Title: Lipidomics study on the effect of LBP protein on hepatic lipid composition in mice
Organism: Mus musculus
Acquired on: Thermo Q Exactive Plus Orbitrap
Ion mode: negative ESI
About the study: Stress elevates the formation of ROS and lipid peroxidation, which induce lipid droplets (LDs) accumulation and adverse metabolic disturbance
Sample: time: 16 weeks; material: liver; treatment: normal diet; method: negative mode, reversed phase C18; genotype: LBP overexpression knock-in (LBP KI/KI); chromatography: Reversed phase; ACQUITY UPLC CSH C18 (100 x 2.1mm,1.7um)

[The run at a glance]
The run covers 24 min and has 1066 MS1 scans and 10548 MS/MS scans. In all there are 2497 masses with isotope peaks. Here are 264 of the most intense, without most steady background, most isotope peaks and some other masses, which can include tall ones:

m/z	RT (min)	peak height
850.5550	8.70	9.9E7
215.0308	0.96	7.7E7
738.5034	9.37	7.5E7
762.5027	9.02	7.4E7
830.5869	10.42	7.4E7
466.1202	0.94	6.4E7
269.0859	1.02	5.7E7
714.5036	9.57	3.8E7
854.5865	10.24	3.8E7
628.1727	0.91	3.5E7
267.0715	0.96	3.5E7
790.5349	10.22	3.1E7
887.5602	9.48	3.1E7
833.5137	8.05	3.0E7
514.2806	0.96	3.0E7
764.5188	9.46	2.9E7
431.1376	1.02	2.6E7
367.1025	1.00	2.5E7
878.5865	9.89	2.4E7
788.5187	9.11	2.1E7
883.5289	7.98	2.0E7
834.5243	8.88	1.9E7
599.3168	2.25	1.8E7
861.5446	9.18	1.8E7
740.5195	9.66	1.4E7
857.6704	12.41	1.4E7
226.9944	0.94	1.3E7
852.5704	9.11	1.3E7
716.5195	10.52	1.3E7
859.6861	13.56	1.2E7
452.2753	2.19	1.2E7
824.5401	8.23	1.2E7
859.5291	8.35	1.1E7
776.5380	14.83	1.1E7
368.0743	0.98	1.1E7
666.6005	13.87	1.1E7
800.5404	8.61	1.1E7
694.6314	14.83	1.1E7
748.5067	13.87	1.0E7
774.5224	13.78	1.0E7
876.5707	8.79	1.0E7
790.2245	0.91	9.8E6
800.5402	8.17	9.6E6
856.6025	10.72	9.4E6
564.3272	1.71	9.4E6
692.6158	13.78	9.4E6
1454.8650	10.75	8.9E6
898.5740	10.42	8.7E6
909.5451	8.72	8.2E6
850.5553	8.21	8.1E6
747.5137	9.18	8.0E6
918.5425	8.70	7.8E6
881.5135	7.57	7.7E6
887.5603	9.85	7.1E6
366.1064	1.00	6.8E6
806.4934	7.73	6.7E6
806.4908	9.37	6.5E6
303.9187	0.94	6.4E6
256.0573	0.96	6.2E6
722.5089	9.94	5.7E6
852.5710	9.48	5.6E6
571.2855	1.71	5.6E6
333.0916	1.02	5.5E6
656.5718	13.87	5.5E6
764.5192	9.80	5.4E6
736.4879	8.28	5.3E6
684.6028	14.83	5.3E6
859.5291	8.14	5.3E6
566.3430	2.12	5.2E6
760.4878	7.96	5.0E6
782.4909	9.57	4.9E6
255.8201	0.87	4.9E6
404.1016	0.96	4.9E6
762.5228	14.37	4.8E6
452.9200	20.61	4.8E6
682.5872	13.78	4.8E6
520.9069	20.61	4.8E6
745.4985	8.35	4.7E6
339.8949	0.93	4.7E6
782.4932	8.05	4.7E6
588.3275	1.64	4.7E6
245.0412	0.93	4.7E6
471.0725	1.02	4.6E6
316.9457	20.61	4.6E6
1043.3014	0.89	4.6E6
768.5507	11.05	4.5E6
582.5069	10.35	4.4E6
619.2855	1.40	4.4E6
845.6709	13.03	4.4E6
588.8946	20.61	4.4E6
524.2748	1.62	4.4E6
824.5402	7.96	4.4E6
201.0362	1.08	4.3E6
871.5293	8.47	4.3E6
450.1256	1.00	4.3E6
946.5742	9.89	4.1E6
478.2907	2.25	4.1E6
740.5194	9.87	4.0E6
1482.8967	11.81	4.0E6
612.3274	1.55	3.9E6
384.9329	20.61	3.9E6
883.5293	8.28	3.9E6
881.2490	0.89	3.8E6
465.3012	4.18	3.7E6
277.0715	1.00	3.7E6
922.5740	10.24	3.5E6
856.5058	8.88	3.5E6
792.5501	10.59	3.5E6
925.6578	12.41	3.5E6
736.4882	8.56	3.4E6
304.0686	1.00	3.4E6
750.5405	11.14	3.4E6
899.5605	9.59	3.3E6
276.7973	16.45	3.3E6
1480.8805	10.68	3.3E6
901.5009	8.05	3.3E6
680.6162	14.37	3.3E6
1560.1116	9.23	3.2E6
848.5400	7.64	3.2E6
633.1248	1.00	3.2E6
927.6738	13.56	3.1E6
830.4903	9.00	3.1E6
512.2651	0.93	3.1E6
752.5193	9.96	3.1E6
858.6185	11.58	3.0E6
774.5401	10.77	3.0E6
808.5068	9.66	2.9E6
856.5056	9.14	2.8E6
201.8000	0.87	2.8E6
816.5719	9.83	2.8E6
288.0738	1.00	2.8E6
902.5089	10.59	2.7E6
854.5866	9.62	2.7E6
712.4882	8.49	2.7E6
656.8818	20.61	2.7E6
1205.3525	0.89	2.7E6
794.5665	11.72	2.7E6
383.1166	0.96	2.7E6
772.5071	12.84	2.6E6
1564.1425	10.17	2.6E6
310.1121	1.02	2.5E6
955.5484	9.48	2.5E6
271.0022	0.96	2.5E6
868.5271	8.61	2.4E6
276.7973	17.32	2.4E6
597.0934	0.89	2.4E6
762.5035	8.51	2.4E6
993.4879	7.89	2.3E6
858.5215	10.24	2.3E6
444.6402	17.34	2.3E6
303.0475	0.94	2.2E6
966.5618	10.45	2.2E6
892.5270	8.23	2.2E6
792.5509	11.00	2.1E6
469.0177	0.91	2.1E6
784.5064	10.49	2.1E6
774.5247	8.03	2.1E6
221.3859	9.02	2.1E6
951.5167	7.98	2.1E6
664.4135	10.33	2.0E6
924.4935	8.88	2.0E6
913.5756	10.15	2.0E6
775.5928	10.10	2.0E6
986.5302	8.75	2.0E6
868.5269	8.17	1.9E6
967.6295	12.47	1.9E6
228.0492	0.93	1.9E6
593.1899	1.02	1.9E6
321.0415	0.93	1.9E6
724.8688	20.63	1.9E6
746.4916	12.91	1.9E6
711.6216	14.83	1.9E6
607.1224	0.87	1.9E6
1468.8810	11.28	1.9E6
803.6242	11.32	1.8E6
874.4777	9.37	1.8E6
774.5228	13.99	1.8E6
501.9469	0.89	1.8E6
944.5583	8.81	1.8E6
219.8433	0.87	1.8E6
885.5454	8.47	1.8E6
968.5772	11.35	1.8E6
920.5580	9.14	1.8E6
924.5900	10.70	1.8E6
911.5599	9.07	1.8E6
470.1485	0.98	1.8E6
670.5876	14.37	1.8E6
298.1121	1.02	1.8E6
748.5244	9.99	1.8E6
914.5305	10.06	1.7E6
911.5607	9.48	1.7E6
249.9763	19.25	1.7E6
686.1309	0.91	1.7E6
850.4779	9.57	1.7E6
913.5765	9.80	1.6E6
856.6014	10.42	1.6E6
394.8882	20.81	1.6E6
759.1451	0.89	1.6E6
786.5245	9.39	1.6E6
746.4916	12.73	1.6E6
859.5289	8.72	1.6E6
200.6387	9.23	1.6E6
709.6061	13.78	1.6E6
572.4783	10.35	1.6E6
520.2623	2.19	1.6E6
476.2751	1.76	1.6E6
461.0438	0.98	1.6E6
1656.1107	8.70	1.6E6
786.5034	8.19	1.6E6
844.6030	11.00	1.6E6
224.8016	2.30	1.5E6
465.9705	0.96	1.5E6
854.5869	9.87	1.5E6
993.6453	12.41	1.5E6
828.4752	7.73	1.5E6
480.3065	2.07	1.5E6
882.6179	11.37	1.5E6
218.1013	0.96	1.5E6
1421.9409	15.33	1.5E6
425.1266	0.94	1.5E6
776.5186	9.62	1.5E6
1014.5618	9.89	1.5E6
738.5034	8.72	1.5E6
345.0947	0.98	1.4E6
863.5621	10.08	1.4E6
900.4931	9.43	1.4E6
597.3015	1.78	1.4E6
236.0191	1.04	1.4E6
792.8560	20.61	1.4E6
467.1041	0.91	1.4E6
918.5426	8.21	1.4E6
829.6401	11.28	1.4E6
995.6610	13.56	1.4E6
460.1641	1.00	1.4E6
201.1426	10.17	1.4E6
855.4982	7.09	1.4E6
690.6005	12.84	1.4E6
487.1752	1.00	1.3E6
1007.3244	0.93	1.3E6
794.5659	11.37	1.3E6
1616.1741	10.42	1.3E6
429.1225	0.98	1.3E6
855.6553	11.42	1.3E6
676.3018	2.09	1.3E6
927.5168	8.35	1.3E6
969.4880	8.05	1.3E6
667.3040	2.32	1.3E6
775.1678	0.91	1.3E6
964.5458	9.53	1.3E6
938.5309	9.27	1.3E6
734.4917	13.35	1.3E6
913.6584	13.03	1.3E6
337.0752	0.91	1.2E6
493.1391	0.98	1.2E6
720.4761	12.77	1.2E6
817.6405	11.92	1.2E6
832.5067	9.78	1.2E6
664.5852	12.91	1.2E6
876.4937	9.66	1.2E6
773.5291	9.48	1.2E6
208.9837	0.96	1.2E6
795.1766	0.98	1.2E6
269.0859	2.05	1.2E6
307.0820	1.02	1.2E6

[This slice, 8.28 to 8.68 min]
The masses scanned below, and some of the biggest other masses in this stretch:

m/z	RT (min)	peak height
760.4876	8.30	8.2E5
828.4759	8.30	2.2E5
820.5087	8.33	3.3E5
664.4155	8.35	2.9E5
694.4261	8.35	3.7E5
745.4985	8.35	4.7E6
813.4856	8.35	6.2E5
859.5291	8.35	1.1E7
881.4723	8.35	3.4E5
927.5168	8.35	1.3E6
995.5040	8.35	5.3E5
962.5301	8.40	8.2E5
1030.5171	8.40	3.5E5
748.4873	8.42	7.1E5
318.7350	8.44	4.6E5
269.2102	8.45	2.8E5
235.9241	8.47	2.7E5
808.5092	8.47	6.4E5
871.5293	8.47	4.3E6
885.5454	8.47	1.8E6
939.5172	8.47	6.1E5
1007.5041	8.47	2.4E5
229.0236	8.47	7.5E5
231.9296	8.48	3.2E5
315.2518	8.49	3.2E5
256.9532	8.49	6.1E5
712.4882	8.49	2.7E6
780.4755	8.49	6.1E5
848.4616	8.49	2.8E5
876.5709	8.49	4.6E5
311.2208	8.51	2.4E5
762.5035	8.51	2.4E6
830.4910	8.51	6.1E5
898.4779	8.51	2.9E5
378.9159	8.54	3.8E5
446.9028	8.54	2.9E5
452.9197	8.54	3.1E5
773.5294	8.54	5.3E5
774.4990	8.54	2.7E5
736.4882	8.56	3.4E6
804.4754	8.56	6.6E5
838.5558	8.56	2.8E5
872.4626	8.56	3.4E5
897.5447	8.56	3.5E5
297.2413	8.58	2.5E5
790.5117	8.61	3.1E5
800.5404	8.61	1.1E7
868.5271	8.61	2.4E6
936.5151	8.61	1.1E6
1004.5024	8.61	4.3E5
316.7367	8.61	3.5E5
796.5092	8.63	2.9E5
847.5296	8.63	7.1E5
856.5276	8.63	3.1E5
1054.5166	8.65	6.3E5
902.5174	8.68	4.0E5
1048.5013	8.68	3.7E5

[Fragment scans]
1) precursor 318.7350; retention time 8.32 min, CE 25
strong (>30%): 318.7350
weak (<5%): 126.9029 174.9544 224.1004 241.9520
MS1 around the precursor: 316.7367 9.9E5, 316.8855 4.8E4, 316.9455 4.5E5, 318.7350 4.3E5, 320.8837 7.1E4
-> Reads as inorganic or metal-containing ion. Confidence 0.65.

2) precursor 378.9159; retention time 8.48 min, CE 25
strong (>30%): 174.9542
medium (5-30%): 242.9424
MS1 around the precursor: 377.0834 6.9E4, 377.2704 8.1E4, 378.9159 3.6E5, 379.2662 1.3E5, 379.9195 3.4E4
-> Reads as inorganic or metal-containing ion. Confidence 0.80.

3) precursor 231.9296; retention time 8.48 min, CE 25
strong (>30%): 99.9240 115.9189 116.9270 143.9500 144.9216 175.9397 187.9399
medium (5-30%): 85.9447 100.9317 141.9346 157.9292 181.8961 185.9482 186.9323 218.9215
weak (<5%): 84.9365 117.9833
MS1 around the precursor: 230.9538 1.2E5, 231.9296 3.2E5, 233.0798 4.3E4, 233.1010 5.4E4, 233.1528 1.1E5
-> Reads as inorganic or metal-containing ion. Confidence 0.80.

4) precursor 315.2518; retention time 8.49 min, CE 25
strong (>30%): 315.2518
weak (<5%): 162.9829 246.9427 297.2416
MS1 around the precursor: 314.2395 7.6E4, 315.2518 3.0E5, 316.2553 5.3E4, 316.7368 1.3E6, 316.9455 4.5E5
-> Likely formula C18H36O4 ([M-H]-, ion C18H35O4-).

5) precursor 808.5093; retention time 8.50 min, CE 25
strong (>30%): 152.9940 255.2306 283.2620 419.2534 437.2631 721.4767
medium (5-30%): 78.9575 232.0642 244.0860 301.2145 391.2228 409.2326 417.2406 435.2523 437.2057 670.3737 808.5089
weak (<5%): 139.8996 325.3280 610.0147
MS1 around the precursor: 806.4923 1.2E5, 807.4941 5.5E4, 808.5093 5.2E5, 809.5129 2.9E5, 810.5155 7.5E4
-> [M-H]- of PS 18:0_20:5, C44H76NO10P (rule-based lipid annotation).
Peak formulas, by exact mass:
- 78.9575 = O3P-
- 152.9940 = C3H6O5P-
- 255.2306 = C16H31O2-
- 283.2620 = C18H35O2-
- 301.2145 = C20H29O2-
- 391.2228 = C19H36O6P-
- 409.2326 = C19H38O7P-
- 417.2406 = C28H33O3-
- 419.2534 = C21H40O6P-
- 437.2057 = C23H34O6P-
- 437.2631 = C21H42O7P-
- 721.4767 = C41H70O8P- (C3H5NO2 lost)
- 808.5089 = C44H75NO10P- (precursor)

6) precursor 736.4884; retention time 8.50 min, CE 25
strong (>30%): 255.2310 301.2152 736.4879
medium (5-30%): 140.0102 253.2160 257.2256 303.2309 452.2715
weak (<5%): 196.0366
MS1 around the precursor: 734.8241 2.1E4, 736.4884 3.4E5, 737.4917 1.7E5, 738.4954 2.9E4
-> phosphatidylethanolamine; PE 16:0_20:5; C41H72NO8P; [M-H]-. Double-bond positions are not determined.
Peak formulas, by exact mass:
- 140.0102 = C2H7NO4P-
- 196.0366 = C5H11NO5P-
- 253.2160 = C16H29O2-
- 255.2310 = C16H31O2-
- 257.2256 = C19H29-
- 301.2152 = C20H29O2-
- 303.2309 = C20H31O2-
- 736.4879 = C41H71NO8P- (precursor)

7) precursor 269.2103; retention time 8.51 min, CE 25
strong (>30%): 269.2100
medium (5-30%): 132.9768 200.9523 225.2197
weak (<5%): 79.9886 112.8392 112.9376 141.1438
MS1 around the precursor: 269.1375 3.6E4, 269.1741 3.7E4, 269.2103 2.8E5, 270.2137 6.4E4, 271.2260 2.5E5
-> Ion formula C16H29O3-; adduct and structure open. A better scan would help confirm this.

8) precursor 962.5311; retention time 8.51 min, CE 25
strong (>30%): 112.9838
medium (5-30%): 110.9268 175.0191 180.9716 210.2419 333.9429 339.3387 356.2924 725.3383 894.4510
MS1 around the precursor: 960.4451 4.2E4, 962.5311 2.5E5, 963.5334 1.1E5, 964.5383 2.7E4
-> Tentative composition C49H82NNaO14P-. Confidence 0.86. Likely class: Glycerophospholipids. Another ion of the same compound would help confirm this.
Peak formulas, by exact mass:
- 112.9838 = C2H2NaO4-
- 333.9429 = C5H5NO14P-
- 356.2924 = C24H38NO-

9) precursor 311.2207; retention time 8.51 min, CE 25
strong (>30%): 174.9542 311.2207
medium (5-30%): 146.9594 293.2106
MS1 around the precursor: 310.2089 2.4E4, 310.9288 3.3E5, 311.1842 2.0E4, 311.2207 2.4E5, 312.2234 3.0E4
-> Tentative composition C18H31O4-. Much of the strong signal is not assigned to this ion. The spectrum may be mixed.

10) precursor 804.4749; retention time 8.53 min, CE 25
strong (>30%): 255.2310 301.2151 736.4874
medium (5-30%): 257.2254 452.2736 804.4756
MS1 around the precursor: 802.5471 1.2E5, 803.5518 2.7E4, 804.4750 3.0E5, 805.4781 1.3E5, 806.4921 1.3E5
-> Appears at about the same time as scan 6, and the two masses fit one molecule, C41H72NO8P, as [M-H]- there and [M-H+HCOONa]- here. Likely the lipid PE 36:5 (C41H72NO8P, [M-H+HCOONa]-). Another ion of the same compound would help confirm this. Confidence 0.82.
Peak formulas, by exact mass:
- 255.2310 = C16H31O2-
- 257.2254 = C19H29-
- 301.2151 = C20H29O2-
- 736.4874 = C41H71NO8P- (CHNaO2 lost)
- 804.4756 = C42H72NNaO10P- (precursor)

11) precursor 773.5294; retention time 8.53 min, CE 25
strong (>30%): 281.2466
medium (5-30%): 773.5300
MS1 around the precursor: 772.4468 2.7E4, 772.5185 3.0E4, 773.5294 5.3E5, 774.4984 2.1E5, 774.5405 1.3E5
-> phosphatidylglycerol (or its isomer BMP); PG 18:1_18:1; C42H79O10P; [M-H]-.
Peak formulas, by exact mass:
- 281.2466 = C18H33O2-
- 773.5300 = C42H78O10P- (precursor)

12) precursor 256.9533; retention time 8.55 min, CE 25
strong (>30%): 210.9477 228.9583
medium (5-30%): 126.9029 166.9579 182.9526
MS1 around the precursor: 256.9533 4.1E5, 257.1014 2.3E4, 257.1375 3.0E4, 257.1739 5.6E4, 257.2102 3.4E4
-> Reads as inorganic or metal-containing ion. Confidence 0.80.

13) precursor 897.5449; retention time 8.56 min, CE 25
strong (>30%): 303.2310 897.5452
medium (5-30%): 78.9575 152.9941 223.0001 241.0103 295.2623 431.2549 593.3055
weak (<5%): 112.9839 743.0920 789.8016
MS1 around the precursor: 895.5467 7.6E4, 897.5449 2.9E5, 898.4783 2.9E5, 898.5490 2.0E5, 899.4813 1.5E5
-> [M-H]- of PI 19:1_20:4, C48H83O13P (rule-based lipid annotation).
Peak formulas, by exact mass:
- 78.9575 = O3P-
- 152.9941 = C3H6O5P-
- 223.0001 = C6H8O7P-
- 241.0103 = C6H10O8P-
- 295.2623 = C19H35O2-
- 303.2310 = C20H31O2-
- 431.2549 = C29H35O3-
- 593.3055 = C28H50O11P-
- 897.5452 = C48H82O13P- (precursor)

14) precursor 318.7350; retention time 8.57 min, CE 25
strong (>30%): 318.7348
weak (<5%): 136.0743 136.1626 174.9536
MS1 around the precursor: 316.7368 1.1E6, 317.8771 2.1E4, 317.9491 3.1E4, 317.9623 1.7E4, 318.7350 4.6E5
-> Reads as inorganic or metal-containing ion. A better scan would help confirm this. Confidence 0.78.

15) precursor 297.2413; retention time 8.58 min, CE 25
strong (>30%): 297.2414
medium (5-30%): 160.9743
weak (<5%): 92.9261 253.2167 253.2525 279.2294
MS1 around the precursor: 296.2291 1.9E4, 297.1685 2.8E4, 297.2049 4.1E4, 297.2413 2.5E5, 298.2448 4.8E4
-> Tentative composition C18H33O3-.

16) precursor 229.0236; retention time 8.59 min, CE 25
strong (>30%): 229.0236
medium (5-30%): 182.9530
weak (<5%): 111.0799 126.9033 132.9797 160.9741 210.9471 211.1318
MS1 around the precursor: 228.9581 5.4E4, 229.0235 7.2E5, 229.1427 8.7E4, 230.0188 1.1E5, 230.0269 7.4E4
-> Reads as inorganic or metal-containing ion. Confidence 0.80.

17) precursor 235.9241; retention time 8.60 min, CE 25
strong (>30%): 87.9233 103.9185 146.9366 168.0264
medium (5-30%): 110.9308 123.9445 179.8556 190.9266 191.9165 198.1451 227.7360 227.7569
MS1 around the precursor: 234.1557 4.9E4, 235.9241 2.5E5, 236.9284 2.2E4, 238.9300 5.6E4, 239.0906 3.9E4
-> Reads as inorganic or metal-containing ion. Confidence 0.80.

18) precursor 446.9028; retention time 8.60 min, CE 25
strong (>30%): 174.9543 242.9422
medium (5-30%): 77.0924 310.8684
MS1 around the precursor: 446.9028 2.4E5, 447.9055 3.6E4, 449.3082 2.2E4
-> Reads as inorganic or metal-containing ion. Confidence 0.80.

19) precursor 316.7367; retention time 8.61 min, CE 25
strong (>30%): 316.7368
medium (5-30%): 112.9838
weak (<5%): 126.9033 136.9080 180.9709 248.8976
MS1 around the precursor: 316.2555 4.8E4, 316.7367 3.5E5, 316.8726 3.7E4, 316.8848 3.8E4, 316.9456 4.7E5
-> Reads as inorganic or metal-containing ion. Confidence 0.80. The spectrum may be mixed.

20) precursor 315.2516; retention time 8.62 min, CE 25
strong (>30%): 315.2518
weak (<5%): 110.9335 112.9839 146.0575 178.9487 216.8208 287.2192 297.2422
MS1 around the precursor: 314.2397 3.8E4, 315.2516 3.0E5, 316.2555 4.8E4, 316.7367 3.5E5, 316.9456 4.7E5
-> Ion formula C18H35O4-; adduct and structure open. A better scan would help confirm this.

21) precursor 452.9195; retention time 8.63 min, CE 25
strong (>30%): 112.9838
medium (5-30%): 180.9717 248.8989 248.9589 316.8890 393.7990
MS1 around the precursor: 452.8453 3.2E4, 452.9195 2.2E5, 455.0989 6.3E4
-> Reads as inorganic or metal-containing ion. Confidence 0.80.

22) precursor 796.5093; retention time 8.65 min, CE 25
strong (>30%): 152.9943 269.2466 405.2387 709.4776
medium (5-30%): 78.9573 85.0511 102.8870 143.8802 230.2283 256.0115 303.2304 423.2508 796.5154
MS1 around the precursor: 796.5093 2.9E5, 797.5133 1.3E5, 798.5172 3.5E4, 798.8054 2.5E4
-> Fragments are those of a phosphatidylserine. Mass fits PS 17:0_20:4, C43H76NO10P, as [M-H]-. Chain lengths come from the fragments; sn-positions and double-bond positions are open.
Peak formulas, by exact mass:
- 152.9943 = C3H6O5P-
- 269.2466 = C17H33O2-
- 303.2304 = C20H31O2-
- 405.2387 = C20H38O6P-
- 423.2508 = C27H35O4-
- 709.4776 = C40H70O8P- (C3H5NO2 lost)
- 796.5154 = C43H75NO10P- (precursor)

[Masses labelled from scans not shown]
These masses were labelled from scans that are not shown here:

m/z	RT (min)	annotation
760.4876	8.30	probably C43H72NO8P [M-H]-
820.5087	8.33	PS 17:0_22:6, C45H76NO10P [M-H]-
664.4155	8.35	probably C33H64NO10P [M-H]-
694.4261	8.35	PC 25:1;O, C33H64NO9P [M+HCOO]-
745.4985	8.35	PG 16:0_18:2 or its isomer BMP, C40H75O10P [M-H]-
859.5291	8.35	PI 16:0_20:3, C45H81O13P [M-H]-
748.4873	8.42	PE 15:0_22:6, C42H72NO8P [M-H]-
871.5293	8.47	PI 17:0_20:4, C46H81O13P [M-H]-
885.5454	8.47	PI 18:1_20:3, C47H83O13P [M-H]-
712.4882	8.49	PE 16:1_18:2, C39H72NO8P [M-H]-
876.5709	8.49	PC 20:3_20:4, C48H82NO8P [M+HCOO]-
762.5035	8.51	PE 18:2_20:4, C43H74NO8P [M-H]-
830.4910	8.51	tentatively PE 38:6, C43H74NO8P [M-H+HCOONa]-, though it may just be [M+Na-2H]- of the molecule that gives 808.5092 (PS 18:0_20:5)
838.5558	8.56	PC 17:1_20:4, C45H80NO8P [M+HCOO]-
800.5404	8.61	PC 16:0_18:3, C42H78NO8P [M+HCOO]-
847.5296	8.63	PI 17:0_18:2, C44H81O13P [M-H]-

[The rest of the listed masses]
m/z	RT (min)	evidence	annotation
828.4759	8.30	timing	probably [M-H+HCOONa]- of the molecule that gives 760.4876 (C43H72NO8P)
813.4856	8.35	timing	probably [M-H+HCOONa]- of the molecule that gives 745.4985 (PG 16:0_18:2 or its isomer BMP)
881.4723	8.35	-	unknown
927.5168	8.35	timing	probably [M-H+HCOONa]- of the molecule that gives 859.5291 (PI 16:0_20:3)
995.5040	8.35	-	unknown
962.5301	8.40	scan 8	tentatively C49H82NNaO14P-
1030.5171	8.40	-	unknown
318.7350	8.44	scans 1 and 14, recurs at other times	probably an inorganic or metal-containing ion (perhaps background, or a peak's tail)
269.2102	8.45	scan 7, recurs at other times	probably C16H29O3- (perhaps background, or a peak's tail)
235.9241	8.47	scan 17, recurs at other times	probably an inorganic or metal-containing ion (perhaps background, or a peak's tail)
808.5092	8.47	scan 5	PS 18:0_20:5, C44H76NO10P [M-H]-
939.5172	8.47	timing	probably [M-H+HCOONa]- of the molecule that gives 871.5293 (PI 17:0_20:4)
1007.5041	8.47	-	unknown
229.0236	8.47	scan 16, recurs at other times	probably an inorganic or metal-containing ion (perhaps background, or a peak's tail)
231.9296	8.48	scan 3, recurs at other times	probably an inorganic or metal-containing ion (perhaps background, or a peak's tail)
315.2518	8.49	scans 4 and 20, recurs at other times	probably C18H36O4 [M-H]- (perhaps background, or a peak's tail)
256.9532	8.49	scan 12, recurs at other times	probably an inorganic or metal-containing ion (perhaps background, or a peak's tail)
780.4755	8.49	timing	probably [M-H+HCOONa]- of the molecule that gives 712.4882 (PE 16:1_18:2)
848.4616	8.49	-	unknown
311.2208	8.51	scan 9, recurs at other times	tentatively C18H31O4- (the spectrum may be mixed) (perhaps background, or a peak's tail)
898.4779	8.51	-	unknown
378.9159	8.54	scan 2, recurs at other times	probably an inorganic or metal-containing ion (perhaps background, or a peak's tail)
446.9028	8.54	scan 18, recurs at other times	probably an inorganic or metal-containing ion (perhaps background, or a peak's tail)
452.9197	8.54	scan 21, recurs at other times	probably an inorganic or metal-containing ion (perhaps background, or a peak's tail)
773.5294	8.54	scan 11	PG 18:1_18:1 or its isomer BMP, C42H79O10P [M-H]-
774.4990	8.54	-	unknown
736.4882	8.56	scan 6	PE 16:0_20:5, C41H72NO8P [M-H]-
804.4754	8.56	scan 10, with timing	probably [M-H+HCOONa]- of the molecule that gives 736.4882 (PE 16:0_20:5)
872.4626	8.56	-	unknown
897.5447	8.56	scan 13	PI 19:1_20:4, C48H83O13P [M-H]-
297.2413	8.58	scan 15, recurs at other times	tentatively C18H33O3- (perhaps background, or a peak's tail)
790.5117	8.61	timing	probably [M+Cl]- of the molecule that gives 800.5404 (PC 16:0_18:3)
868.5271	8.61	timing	probably [M+HCOO+HCOONa]- of the molecule that gives 800.5404 (PC 16:0_18:3)
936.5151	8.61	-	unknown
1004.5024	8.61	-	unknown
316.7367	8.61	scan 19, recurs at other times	probably an inorganic or metal-containing ion (perhaps background, or a peak's tail)
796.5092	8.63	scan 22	PS 17:0_20:4, C43H76NO10P [M-H]-
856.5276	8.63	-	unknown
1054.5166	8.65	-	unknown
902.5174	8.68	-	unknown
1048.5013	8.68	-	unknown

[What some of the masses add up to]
- At 8.30 min, 2 masses probably come from one molecule, C43H72NO8P: 760.4876 [M-H]- and 828.4759 [M-H+HCOONa]-.
- At 8.35 min, 2 masses probably come from one molecule, PI 16:0_20:3 (C45H81O13P): 859.5291 [M-H]- and 927.5168 [M-H+HCOONa]-.
- At 8.35 min, 2 masses probably come from one molecule, PG 16:0_18:2 or its isomer BMP (C40H75O10P): 745.4985 [M-H]- and 813.4856 [M-H+HCOONa]-.
- At 8.47 min, 2 masses probably come from one molecule, PI 17:0_20:4 (C46H81O13P): 871.5293 [M-H]- and 939.5172 [M-H+HCOONa]-.
- At 8.49 min, 2 masses probably come from one molecule, PE 16:1_18:2 (C39H72NO8P): 712.4882 [M-H]- and 780.4755 [M-H+HCOONa]-.
- At 8.56 min, 2 masses probably come from one molecule, PE 16:0_20:5 (C41H72NO8P): 736.4882 [M-H]- and 804.4754 [M-H+HCOONa]-.
- At 8.61 min, 3 masses probably come from one molecule, PC 16:0_18:3 (C42H78NO8P): 800.5404 [M+HCOO]-, 790.5117 [M+Cl]- and 868.5271 [M+HCOO+HCOONa]-.